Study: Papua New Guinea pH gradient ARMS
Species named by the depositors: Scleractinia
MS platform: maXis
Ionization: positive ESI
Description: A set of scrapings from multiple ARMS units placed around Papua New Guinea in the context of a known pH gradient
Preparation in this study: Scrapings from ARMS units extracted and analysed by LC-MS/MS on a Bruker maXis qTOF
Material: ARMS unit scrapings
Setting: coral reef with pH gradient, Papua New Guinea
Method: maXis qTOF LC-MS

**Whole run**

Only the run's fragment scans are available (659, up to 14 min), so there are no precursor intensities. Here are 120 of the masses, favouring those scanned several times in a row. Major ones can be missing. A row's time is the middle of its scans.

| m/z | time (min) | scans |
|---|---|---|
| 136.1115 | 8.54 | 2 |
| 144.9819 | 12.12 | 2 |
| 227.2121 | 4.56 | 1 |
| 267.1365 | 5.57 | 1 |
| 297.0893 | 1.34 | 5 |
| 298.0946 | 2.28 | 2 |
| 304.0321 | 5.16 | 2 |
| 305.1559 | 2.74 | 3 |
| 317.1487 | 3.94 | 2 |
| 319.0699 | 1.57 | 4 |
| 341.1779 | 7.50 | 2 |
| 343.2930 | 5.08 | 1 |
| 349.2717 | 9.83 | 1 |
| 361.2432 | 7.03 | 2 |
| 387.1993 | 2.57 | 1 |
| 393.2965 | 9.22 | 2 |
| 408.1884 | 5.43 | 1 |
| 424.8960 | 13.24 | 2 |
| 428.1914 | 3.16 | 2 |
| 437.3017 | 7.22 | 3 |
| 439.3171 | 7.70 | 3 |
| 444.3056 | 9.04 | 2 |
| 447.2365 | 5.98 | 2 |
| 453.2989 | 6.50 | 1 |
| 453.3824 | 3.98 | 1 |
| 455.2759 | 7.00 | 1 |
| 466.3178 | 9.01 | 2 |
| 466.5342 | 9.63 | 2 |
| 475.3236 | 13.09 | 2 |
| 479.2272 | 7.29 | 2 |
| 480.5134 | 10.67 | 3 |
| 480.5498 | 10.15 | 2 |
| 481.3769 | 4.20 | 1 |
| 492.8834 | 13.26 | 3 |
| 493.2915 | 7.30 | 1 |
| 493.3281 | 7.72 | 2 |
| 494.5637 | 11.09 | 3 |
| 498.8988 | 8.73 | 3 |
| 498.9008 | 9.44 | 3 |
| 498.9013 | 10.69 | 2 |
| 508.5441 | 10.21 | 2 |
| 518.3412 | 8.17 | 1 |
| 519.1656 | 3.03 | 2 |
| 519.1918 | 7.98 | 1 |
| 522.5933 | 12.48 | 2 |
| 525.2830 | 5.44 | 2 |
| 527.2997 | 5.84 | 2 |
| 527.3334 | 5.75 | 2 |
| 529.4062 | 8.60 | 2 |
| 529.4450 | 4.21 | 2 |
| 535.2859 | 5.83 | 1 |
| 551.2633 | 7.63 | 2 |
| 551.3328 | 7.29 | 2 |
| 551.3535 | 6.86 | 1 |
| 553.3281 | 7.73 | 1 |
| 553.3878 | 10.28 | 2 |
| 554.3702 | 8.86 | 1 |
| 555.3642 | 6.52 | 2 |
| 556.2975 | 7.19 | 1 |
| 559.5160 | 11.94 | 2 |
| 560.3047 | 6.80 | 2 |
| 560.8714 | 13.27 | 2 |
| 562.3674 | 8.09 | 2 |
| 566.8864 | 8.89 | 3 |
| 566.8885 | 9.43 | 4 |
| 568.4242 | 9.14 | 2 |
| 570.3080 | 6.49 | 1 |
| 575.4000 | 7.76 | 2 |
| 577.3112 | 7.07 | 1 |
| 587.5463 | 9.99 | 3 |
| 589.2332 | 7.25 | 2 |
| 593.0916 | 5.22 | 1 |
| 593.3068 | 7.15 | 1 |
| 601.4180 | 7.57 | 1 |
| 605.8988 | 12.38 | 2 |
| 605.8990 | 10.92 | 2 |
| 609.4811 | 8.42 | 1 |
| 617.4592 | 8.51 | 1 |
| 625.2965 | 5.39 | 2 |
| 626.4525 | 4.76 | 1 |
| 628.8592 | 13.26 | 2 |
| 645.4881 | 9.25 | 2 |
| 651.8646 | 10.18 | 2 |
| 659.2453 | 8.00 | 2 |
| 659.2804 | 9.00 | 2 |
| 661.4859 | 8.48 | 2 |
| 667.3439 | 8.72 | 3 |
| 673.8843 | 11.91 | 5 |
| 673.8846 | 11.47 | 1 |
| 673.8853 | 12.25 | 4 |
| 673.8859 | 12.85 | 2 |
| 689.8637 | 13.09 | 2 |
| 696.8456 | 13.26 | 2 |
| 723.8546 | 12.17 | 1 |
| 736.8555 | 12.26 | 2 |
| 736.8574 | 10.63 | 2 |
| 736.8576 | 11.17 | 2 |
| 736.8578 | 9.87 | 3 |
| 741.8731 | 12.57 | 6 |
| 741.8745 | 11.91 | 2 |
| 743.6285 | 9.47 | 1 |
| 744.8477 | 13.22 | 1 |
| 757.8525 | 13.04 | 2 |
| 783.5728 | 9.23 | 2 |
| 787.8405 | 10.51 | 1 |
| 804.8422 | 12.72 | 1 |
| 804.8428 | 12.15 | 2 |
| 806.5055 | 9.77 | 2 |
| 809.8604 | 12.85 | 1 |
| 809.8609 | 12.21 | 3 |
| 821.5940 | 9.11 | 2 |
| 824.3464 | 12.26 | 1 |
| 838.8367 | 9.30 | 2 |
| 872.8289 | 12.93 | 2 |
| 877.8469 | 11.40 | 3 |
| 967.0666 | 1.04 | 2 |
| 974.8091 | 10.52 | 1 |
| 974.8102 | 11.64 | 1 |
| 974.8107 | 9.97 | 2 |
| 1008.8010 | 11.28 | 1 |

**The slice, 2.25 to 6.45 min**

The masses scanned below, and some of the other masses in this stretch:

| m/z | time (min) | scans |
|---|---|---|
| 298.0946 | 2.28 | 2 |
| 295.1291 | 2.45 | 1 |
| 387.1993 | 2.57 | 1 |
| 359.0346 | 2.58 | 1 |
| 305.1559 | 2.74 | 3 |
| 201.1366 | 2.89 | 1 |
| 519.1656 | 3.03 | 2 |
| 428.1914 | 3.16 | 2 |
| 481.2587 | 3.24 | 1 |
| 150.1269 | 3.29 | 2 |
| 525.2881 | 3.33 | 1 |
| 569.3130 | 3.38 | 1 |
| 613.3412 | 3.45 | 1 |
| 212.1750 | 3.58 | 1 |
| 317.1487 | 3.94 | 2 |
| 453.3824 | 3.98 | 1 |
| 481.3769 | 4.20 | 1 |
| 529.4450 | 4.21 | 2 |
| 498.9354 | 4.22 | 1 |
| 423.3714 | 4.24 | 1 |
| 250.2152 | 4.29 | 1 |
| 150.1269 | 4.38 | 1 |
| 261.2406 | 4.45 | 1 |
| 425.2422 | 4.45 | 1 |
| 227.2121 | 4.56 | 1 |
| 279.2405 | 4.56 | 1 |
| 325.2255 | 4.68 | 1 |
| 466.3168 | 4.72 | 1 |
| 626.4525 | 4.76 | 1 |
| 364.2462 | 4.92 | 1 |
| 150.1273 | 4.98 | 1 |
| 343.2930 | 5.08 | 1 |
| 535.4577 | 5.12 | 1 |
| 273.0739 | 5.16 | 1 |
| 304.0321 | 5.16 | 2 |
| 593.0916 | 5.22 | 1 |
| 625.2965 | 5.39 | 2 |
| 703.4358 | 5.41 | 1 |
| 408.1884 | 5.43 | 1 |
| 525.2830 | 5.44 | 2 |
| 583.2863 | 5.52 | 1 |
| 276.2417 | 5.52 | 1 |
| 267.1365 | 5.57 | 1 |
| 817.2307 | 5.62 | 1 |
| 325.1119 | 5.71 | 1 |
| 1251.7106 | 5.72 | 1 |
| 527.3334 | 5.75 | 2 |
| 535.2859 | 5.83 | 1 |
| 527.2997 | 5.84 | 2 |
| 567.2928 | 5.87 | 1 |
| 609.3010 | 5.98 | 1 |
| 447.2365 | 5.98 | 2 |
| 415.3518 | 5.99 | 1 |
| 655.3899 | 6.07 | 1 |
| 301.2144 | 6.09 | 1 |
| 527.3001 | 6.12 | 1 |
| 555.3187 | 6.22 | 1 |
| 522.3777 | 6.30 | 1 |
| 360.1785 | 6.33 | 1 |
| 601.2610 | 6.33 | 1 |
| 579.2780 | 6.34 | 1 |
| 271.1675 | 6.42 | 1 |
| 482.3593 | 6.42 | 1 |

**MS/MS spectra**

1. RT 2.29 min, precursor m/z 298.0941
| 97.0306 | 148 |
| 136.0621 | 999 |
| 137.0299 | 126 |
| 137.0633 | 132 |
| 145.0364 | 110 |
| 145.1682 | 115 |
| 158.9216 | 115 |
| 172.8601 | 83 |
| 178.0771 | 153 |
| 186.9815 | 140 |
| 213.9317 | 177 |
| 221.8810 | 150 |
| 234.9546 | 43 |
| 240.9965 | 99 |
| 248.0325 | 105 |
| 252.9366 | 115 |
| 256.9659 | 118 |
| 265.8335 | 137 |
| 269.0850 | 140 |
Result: [M+H]+ of C11H15N5O3S; a weak lead is 5'-methylthioadenosine, CSCC1OC(n2cnc3c(N)ncnc32)C(O)C1O or something close to it.

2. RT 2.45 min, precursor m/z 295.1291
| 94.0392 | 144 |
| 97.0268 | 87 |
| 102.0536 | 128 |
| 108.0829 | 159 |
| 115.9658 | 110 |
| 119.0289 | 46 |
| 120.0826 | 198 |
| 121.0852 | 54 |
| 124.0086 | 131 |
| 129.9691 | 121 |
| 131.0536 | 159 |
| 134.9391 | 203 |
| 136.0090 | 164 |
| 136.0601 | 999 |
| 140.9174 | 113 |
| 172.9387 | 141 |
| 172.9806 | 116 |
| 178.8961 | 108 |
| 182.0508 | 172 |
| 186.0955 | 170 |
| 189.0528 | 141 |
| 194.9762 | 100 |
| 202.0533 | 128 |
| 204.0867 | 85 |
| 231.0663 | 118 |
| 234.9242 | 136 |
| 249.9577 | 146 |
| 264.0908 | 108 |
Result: Best ion formula, uncertain: C14H19N2O5+. A better scan would help confirm this. Some main peaks are unassigned, so the spectrum may be mixed.

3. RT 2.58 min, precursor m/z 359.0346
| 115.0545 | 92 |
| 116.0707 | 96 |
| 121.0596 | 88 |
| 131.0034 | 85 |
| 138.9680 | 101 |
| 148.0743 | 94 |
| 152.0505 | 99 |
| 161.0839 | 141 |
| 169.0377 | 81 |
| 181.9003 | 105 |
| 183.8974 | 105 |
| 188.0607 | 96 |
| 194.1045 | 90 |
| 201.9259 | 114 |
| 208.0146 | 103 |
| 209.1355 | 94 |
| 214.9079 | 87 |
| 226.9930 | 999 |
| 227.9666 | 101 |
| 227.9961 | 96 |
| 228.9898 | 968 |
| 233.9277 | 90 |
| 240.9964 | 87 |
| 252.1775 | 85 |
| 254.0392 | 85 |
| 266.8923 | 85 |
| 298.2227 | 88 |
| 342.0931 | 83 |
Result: Best ion formula, uncertain: C12H16BrN4O4+. A better scan would help confirm this. Confidence 0.69.
Assigned peaks:
- 115.0545 C9H7+
- 116.0707 C5H10NO2+
- 121.0596 C3H9N2O3+
- 148.0743 C9H10NO+
- 152.0505 C11H6N+
- 226.9930 C7H8BrN4+
- 227.9666 C8H7BrNO2+
- 240.9964 C9H10BrN2O+
Possible structures for C12H15BrN4O4 [M+H]+ (probability):
- CNc1ncnc2c1c(Br)cn2C1OC(CO)C(O)C1O, p=0.25
- other, p=0.75

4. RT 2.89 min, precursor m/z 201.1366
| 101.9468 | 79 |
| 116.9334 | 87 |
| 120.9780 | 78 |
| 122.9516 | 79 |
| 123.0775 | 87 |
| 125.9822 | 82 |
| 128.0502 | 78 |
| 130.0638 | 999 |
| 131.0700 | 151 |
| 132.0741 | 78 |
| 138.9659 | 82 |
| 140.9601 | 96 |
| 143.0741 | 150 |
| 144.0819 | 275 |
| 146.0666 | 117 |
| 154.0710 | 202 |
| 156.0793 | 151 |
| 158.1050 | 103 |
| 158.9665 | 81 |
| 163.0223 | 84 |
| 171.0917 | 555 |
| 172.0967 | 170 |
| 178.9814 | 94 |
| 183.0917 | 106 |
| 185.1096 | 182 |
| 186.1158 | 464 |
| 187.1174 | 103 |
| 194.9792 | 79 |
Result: Best ion formula, uncertain: C13H17N2+. Confidence 0.55.
Assigned peaks:
- 128.0502 C9H6N+ (loss of C4H11N)
- 130.0638 C9H8N+ (loss of C4H9N)
- 144.0819 C10H10N+ (loss of C3H7N)
- 156.0793 C11H10N+ (loss of C2H7N)
- 171.0917 C11H11N2+ (loss of C2H6)

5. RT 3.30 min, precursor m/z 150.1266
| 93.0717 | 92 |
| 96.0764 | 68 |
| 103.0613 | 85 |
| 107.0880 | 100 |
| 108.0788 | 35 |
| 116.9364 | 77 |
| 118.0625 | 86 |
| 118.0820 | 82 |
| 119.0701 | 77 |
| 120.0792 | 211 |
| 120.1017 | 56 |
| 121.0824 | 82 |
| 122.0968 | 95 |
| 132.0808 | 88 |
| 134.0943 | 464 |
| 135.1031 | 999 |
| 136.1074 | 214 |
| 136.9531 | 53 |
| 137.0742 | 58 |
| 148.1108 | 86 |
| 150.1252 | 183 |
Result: Best ion formula, uncertain: C10H16N+. A better scan would help confirm this. Confidence 0.76.
Assigned peaks:
- 120.0792 C8H10N+ (loss of C2H6)
- 122.0968 C8H12N+ (loss of C2H4)
- 134.0943 C9H12N+ (loss of CH4)

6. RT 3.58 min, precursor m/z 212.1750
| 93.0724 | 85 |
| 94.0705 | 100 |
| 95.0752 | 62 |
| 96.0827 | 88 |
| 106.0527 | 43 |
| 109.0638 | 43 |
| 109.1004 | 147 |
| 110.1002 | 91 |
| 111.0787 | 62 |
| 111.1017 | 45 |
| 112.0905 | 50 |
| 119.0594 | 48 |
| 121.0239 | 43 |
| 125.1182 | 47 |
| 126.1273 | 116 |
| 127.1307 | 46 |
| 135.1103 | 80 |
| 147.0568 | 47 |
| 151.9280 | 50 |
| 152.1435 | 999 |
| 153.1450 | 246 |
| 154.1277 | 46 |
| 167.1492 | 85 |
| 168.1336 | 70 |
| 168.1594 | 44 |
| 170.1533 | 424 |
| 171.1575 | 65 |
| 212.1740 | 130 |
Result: Best ion formula, uncertain: C11H22N3O+. A better scan would help confirm this. Confidence 0.68.
Assigned peaks:
- 109.0638 C7H9O+
- 109.1004 C8H13+
- 126.1273 C8H16N+ (loss of C3H6N2O)
- 152.1435 C10H18N+ (loss of CH4N2O)
- 170.1533 C10H20NO+ (loss of CH2N2)
- 212.1740 C11H22N3O+ (precursor)
Possible structures for C11H21N3O [M+H]+ (probability):
- 6-epi-monanchorin, CCCCCC1OC2CCC1NC(=N)N2, p=0.26
- 5-pentyl-9-oxa-2,4-diazabicyclo[4.2.1]non-2-en-3-amine, CCCCCC1N=C(N)NC2CCC1O2, p=0.08
- other, p=0.66

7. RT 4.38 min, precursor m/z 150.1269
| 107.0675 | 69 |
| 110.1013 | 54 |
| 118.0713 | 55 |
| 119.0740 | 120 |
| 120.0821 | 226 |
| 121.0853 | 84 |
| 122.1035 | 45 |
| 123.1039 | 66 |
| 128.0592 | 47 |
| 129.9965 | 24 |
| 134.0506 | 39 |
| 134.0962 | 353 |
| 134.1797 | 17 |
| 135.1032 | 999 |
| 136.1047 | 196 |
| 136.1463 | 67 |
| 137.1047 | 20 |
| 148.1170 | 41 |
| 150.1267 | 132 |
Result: Best ion formula, uncertain: C10H16N+. A better scan would help confirm this. Confidence 0.88.
Assigned peaks:
- 120.0821 C8H10N+ (loss of C2H6)
- 134.0962 C9H12N+ (loss of CH4)
- 150.1267 C10H16N+ (precursor)

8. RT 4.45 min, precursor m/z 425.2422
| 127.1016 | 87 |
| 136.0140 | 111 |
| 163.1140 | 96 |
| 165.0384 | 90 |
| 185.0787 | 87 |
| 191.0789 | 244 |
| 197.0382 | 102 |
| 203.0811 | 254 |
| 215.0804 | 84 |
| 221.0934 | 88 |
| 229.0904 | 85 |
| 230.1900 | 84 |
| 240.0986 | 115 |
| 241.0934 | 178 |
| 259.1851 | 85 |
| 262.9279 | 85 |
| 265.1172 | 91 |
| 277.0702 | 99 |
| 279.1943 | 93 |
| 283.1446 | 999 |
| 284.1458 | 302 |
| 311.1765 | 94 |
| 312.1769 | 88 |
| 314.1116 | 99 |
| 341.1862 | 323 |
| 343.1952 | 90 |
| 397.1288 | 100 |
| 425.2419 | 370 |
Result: Likely formula C25H32N2O4 ([M+H]+, ion C25H33N2O4+). A better scan would help confirm this. Confidence 0.77.
Assigned peaks:
- 185.0787 C9H13O4+
- 191.0789 C10H11N2O2+
- 203.0811 C11H11N2O2+
- 215.0804 C12H11N2O2+
- 230.1900 C16H24N+
- 240.0986 C15H14NO2+
- 265.1172 C13H17N2O4+
- 279.1943 C17H27O3+
- 312.1769 C23H22N+
- 425.2419 C25H33N2O4+ (precursor)

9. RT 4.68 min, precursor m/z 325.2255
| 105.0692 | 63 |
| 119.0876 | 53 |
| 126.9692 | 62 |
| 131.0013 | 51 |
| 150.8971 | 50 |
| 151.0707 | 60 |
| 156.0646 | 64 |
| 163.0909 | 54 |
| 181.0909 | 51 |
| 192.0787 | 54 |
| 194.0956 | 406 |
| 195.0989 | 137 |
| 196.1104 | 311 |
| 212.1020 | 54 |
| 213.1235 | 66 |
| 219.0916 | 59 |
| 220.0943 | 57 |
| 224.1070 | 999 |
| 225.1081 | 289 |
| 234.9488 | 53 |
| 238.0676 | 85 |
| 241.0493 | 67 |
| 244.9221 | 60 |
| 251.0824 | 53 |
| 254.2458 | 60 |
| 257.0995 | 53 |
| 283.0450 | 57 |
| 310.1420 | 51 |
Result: Best ion formula, uncertain: C21H29N2O+. A better scan would help confirm this. Confidence 0.80.
Assigned peaks:
- 105.0692 C8H9+
- 194.0956 C14H12N+
- 196.1104 C14H14N+
- 224.1070 C15H14NO+

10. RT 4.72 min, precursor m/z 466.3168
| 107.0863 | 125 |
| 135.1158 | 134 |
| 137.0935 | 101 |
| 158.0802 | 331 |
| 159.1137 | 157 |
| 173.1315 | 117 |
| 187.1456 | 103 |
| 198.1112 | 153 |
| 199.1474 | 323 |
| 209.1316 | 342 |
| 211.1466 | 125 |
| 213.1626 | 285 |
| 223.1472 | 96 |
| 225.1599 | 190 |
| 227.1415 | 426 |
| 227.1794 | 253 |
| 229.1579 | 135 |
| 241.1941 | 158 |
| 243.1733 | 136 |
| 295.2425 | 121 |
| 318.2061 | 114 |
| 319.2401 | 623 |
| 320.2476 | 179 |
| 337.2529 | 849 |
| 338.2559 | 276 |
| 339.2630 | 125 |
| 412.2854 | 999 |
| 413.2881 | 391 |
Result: Likely glycocholic acid, CC(CCC(=O)NCC(=O)O)C1CCC2C3C(O)CC4CC(O)CCC4(C)C3CC(O)C12C (C26H43NO6, [M+H]+). Confidence 0.88. Class: Steroids and steroid derivatives.
Assigned peaks:
- 107.0863 C8H11+
- 135.1158 C10H15+
- 158.0802 C7H12NO3+
- 173.1315 C13H17+
- 187.1456 C14H19+
- 198.1112 C10H16NO3+
- 199.1474 C15H19+
- 209.1316 C16H17+
- 211.1466 C16H19+
- 213.1626 C16H21+
- 223.1472 C17H19+
- 227.1415 C16H19O+
- 227.1794 C17H23+
- 229.1579 C16H21O+
- 241.1941 C18H25+
- 243.1733 C17H23O+
- 318.2061 C19H28NO3+
- 319.2401 C24H31+
- 337.2529 C24H33O+
- 412.2854 C26H38NO3+ (loss of 3 H2O)
Possible structures for C26H43NO6 [M+H]+ (probability):
- glycocholic acid, CC(CCC(=O)NCC(=O)O)C1CCC2C3C(O)CC4CC(O)CCC4(C)C3CC(O)C12C, p=0.88
- other, p=0.12

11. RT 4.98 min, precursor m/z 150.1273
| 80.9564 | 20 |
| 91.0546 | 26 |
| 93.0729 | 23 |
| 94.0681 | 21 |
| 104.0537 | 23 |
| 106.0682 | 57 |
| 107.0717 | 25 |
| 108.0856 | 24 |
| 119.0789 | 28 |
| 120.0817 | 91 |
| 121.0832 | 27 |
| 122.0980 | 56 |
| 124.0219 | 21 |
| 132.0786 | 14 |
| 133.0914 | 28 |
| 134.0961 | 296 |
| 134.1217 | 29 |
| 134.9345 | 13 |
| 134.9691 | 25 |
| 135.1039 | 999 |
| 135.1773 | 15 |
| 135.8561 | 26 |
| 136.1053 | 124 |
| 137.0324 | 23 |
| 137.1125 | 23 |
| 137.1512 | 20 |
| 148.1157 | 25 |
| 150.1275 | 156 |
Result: Best ion formula, uncertain: C10H16N+. A better scan would help confirm this. Confidence 0.77.
Assigned peaks:
- 120.0817 C8H10N+ (loss of C2H6)
- 122.0980 C8H12N+ (loss of C2H4)
- 134.0961 C9H12N+ (loss of CH4)
- 150.1275 C10H16N+ (precursor)

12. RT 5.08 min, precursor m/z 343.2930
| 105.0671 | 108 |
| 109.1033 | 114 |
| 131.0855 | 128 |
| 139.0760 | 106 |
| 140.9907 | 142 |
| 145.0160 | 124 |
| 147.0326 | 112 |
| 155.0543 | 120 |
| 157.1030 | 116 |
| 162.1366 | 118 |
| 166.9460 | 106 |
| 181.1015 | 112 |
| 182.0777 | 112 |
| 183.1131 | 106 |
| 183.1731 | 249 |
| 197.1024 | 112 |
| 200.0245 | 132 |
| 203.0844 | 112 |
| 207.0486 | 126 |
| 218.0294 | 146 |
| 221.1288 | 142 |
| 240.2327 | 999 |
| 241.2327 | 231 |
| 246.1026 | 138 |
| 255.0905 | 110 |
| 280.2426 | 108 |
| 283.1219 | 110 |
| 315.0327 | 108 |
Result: Best ion formula, uncertain: C19H39N2O3+. Some main peaks are unassigned, so the spectrum may be mixed.

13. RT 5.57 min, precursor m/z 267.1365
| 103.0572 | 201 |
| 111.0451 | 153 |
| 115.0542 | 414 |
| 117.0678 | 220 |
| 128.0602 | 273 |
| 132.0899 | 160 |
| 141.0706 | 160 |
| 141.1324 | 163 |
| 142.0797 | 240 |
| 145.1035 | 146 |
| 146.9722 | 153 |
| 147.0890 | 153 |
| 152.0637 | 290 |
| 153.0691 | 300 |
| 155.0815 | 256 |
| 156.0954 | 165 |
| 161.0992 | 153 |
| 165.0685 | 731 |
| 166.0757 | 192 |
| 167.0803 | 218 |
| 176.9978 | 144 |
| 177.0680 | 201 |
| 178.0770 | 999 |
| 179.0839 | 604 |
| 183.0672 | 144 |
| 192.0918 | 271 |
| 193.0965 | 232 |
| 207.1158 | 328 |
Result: Best ion formula, uncertain: C18H19O2+.

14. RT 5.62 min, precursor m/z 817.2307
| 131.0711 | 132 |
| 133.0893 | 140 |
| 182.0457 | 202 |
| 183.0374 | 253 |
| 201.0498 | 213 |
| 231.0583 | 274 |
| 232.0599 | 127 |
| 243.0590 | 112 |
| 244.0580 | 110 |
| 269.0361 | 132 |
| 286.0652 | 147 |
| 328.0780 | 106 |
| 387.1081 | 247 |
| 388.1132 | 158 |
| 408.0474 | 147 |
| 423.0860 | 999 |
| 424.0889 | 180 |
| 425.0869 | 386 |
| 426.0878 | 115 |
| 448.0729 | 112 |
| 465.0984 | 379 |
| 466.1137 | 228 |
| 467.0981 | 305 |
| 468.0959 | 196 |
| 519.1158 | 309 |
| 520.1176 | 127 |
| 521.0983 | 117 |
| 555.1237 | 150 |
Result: Best ion formula, uncertain: C36H47Cl2N2O15+. Confidence 0.56.
Assigned peaks:
- 131.0711 C6H11O3+
- 182.0457 C8H8NO4+
Possible structures for C36H46Cl2N2O15 [M+H]+ (probability):
- COC1C(OC2COC(OC3C(O)C(O)COC3N3C(=O)C(=C(O)C=CC=CC=CC=CC=C(Cl)C=C(C)Cl)C(=O)C3CC(N)=O)C(O)C2O)OC(C)C1O, p=0.34
- other, p=0.66

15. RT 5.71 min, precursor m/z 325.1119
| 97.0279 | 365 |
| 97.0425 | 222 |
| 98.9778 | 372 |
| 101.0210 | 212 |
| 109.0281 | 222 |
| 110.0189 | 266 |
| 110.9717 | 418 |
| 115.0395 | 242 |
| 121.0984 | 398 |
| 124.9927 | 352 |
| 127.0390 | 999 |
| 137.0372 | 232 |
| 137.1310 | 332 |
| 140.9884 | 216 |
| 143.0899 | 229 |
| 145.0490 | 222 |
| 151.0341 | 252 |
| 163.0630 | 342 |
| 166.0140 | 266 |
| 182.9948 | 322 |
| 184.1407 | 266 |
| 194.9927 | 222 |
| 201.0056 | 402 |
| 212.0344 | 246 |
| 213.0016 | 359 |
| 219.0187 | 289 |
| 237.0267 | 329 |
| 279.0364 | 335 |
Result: Best ion formula, uncertain: C12H21O10+. A better scan would help confirm this. Some main peaks are unassigned, so the spectrum may be mixed.

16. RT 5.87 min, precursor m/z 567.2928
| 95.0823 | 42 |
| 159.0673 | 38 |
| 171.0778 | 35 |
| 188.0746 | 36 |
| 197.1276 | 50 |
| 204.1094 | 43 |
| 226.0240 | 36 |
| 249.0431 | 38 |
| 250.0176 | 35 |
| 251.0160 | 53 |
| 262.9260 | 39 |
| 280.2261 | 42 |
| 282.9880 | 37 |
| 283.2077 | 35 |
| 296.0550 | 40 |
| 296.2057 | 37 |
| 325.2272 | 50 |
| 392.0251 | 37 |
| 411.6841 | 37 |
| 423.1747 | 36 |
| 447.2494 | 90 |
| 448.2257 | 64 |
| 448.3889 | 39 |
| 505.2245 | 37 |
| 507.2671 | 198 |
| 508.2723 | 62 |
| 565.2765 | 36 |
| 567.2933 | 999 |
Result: Best ion formula, uncertain: C31H44NaO8+. A better scan would help confirm this. Confidence 0.72.
Assigned peaks:
- 171.0778 C10H12NaO+
- 283.2077 C20H27O+
- 423.1747 C23H28NaO6+
- 507.2671 C29H40NaO6+ (loss of C2H4O2)
- 567.2933 C31H44NaO8+ (precursor)

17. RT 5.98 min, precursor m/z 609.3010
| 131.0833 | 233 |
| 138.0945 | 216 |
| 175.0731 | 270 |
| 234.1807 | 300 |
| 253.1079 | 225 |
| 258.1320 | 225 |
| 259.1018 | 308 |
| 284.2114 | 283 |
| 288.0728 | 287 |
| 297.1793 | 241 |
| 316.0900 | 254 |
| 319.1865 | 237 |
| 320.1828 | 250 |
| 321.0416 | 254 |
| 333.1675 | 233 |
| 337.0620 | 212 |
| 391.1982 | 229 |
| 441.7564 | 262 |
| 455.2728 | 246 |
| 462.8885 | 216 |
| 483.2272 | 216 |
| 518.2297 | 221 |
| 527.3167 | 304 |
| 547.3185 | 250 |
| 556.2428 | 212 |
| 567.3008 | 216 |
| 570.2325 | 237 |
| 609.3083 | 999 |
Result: Best ion formula, uncertain: C33H46NaO9+. A better scan would help confirm this. Confidence 0.58.
Assigned peaks:
- 253.1079 C13H17O5+
- 259.1018 C8H19O9+
- 297.1793 C18H26NaO2+
- 391.1982 C18H31O9+
- 609.3083 C33H46NaO9+ (precursor)

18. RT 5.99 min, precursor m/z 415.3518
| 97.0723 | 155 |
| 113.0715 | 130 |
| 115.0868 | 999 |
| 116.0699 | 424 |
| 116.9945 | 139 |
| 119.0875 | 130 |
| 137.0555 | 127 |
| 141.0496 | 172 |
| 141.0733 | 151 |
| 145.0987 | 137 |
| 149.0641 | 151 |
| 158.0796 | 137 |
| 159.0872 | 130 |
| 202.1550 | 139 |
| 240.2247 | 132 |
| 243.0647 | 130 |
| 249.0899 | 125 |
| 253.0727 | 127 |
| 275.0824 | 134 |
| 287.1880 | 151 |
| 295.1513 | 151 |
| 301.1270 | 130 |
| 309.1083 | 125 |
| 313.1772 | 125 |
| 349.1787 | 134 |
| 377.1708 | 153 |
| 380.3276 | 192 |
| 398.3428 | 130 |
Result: Best ion formula, uncertain: C23H47N2O4+. A better scan would help confirm this.

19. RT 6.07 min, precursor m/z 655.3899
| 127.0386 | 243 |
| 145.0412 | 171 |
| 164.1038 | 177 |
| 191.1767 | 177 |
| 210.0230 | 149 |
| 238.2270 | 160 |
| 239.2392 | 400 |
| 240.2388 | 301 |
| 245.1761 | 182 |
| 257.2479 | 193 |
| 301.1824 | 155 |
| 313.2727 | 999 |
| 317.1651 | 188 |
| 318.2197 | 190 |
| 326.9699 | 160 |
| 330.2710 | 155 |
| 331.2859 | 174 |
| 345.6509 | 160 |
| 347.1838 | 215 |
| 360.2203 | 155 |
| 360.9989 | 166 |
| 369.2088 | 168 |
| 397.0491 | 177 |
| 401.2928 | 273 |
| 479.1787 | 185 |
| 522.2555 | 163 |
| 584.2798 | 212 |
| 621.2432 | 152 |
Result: Best ion formula, uncertain: C31H59O14+.

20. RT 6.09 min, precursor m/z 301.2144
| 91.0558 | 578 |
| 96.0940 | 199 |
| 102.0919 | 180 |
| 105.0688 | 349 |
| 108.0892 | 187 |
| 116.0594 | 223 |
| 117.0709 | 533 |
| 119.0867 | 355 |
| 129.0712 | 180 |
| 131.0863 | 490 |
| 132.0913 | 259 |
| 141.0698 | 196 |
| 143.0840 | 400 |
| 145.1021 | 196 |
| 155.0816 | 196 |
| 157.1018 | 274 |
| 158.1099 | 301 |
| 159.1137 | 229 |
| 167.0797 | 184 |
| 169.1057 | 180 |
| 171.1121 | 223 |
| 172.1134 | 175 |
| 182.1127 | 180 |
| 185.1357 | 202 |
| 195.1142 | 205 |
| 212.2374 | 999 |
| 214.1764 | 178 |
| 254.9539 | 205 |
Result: Best ion formula, uncertain: C20H29O2+. Some main peaks are unassigned, so the spectrum may be mixed.

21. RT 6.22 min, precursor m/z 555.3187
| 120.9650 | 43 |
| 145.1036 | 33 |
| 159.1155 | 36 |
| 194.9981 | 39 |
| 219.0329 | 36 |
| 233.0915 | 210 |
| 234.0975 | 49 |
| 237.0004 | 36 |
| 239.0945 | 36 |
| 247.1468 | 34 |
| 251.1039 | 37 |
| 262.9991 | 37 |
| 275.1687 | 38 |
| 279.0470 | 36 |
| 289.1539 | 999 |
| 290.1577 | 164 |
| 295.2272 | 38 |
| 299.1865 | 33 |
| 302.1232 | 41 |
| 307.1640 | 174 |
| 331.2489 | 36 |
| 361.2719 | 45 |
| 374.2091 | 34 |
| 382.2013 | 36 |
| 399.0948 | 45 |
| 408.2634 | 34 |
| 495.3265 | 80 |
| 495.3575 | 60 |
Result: Composition C24H54NaO8P2+; not identified further. A better scan would help confirm this. Confidence 0.91.

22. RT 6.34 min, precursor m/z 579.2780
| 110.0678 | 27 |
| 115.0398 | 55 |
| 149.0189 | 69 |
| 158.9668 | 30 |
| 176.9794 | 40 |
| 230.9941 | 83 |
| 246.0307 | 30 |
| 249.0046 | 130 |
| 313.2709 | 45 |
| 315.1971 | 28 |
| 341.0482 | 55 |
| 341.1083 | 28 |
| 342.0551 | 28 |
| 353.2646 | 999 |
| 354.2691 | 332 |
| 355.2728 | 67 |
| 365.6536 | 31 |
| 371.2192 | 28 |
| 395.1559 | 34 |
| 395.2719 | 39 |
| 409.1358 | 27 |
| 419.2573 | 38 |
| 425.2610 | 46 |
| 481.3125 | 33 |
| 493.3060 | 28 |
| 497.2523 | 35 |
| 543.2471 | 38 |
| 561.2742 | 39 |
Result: Likely the lipid SQMG 16:0 (C25H48O11S, [M+Na]+). Confidence 0.71.
Assigned peaks:
- 115.0398 C5H7O3+
- 313.2709 C19H37O3+
- 341.0482 C9H18NaO10S+

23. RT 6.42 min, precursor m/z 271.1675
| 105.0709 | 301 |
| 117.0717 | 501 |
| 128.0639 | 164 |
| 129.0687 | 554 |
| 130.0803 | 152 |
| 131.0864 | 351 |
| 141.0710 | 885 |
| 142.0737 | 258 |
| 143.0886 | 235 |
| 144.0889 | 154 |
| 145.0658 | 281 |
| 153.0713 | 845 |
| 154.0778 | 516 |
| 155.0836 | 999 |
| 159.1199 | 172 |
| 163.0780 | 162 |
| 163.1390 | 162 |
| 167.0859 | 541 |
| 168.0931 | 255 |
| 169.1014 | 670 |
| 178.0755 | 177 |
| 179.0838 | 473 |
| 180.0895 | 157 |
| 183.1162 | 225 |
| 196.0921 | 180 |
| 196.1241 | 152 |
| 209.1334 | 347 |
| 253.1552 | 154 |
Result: Best ion formula, uncertain: C18H23O2+. Confidence 0.80.
Assigned peaks:
- 105.0709 C8H9+
- 129.0687 C10H9+
- 131.0864 C10H11+
- 141.0710 C11H9+
- 145.0658 C10H9O+
- 153.0713 C12H9+
- 155.0836 C12H11+
- 167.0859 C13H11+
- 169.1014 C13H13+
- 183.1162 C14H15+ (loss of C4H8O2)
- 209.1334 C16H17+ (loss of C2H6O2)
- 253.1552 C18H21O+ (loss of H2O)

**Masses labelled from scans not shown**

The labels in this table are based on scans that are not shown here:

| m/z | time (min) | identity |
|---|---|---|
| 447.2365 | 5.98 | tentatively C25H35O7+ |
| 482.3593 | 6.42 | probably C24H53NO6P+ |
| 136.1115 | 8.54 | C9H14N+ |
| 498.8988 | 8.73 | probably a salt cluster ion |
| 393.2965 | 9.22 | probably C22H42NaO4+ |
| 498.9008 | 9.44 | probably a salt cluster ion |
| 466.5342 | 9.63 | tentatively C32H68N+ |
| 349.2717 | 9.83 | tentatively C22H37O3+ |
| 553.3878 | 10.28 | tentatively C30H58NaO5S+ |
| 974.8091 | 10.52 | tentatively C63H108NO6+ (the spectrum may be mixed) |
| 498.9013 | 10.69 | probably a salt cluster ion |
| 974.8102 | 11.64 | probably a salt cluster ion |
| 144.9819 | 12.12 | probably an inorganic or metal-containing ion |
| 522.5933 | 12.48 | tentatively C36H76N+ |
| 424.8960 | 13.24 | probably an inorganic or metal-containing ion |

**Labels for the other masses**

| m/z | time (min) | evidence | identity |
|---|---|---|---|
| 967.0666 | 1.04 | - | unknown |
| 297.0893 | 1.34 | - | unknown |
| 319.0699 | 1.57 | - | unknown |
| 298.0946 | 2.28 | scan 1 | tentatively 5'-methylthioadenosine or an isomer, C11H15N5O3S [M+H]+ |
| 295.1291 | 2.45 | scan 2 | tentatively C14H19N2O5+ (the spectrum may be mixed) |
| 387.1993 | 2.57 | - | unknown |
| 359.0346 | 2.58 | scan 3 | tentatively C12H16BrN4O4+ |
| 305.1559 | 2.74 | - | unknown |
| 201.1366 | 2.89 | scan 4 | tentatively C13H17N2+ |
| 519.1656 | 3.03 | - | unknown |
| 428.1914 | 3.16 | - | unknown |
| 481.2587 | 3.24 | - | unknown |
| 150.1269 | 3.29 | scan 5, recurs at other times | tentatively C10H16N+ (perhaps background, or a peak's tail) |
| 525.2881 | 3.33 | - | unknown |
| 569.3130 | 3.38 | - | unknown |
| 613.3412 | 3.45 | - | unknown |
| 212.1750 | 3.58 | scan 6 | tentatively C11H22N3O+ |
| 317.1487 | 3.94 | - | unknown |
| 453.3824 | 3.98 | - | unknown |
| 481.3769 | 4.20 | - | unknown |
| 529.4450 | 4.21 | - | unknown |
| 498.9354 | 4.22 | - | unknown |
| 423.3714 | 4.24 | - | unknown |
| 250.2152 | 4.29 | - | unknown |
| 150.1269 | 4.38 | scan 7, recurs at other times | tentatively C10H16N+ (perhaps background, or a peak's tail) |
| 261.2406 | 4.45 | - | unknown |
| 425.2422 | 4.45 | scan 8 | probably C25H32N2O4 [M+H]+ |
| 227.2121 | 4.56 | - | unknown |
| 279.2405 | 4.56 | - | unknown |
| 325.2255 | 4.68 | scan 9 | tentatively C21H29N2O+ |
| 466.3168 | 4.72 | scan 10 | likely glycocholic acid, C26H43NO6 [M+H]+ |
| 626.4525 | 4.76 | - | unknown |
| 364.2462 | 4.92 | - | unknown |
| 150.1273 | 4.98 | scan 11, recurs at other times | tentatively C10H16N+ (perhaps background, or a peak's tail) |
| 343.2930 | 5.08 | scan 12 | tentatively C19H39N2O3+ (the spectrum may be mixed) |
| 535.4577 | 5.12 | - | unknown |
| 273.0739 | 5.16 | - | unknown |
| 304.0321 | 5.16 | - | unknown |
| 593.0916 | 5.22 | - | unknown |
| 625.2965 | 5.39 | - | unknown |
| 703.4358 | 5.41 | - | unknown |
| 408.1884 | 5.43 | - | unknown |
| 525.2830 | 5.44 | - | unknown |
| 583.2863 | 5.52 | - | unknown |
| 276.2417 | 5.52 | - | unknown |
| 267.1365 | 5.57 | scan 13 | tentatively C18H19O2+ |
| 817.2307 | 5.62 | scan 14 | tentatively C36H47Cl2N2O15+ |
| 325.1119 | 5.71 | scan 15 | tentatively C12H21O10+ (the spectrum may be mixed) |
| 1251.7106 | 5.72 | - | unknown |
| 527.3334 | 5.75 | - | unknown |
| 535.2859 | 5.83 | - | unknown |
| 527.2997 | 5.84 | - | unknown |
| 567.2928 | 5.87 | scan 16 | tentatively C31H44NaO8+ |
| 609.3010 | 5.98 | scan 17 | tentatively C33H46NaO9+ |
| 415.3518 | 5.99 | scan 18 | tentatively C23H47N2O4+ |
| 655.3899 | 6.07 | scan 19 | tentatively C31H59O14+ |
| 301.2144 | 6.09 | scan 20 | tentatively C20H29O2+ (the spectrum may be mixed) |
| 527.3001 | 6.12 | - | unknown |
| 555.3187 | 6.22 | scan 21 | probably C24H54NaO8P2+ |
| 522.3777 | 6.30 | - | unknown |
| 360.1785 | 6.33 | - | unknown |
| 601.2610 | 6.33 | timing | probably [M+2Na-H]+ of the molecule that gives 579.2780 (likely SQMG 16:0) |
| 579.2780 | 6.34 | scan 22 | likely SQMG 16:0, C25H48O11S [M+Na]+ |
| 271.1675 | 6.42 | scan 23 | tentatively C18H23O2+ |
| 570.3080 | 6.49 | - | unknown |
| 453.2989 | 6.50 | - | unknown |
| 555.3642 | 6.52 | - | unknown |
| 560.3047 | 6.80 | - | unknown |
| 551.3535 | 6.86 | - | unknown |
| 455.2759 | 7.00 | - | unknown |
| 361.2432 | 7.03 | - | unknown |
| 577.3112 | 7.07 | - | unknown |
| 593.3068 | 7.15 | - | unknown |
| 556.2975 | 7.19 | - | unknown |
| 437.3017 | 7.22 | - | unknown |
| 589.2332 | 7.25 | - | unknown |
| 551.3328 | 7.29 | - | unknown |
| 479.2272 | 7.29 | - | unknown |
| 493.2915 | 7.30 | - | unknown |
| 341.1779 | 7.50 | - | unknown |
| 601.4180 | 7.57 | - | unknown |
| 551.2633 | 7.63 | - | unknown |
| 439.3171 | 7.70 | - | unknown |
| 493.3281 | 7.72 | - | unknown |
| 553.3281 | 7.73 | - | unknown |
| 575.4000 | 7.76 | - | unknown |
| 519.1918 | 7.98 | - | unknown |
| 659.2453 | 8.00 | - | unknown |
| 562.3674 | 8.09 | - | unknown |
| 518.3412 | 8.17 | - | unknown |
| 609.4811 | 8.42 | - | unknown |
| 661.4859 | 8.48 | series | probably an ethoxylated polymer, one of a series 44.026 Da apart in neutral mass |
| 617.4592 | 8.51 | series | probably an ethoxylated polymer, one of a series 44.026 Da apart in neutral mass |
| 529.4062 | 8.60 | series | probably an ethoxylated polymer, one of a series 44.026 Da apart in neutral mass |
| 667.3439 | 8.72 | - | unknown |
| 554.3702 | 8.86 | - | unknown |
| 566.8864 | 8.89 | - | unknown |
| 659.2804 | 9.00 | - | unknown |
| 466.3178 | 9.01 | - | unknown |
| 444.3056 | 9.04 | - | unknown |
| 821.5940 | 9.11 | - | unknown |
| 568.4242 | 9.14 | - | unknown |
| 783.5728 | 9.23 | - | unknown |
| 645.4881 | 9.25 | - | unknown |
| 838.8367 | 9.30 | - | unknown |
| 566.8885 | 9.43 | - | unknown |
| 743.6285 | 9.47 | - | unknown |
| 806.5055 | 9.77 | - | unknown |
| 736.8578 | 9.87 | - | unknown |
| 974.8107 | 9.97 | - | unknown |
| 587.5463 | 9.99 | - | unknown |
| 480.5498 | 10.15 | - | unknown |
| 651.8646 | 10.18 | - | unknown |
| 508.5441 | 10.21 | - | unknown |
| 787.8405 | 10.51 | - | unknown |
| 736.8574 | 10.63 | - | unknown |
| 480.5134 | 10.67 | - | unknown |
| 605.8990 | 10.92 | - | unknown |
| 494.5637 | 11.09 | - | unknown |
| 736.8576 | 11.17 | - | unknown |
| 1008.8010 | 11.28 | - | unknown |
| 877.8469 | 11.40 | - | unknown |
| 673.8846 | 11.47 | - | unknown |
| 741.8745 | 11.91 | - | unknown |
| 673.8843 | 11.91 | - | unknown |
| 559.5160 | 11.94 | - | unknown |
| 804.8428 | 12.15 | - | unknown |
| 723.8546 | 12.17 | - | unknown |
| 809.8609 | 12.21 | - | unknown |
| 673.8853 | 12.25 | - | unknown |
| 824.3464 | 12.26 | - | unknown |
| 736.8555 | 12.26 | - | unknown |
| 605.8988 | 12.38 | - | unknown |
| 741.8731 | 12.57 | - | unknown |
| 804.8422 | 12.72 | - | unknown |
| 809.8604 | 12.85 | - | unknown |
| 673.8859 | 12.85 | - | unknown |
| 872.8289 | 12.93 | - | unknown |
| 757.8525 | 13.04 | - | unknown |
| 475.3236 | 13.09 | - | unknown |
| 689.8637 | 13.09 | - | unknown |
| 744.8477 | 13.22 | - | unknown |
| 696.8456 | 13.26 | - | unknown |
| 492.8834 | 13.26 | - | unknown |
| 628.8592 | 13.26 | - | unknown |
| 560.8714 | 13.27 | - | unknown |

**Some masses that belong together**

- At 6.34 min, 2 masses probably come from one molecule, likely SQMG 16:0 (C25H48O11S): 579.2780 [M+Na]+ and 601.2610 [M+2Na-H]+.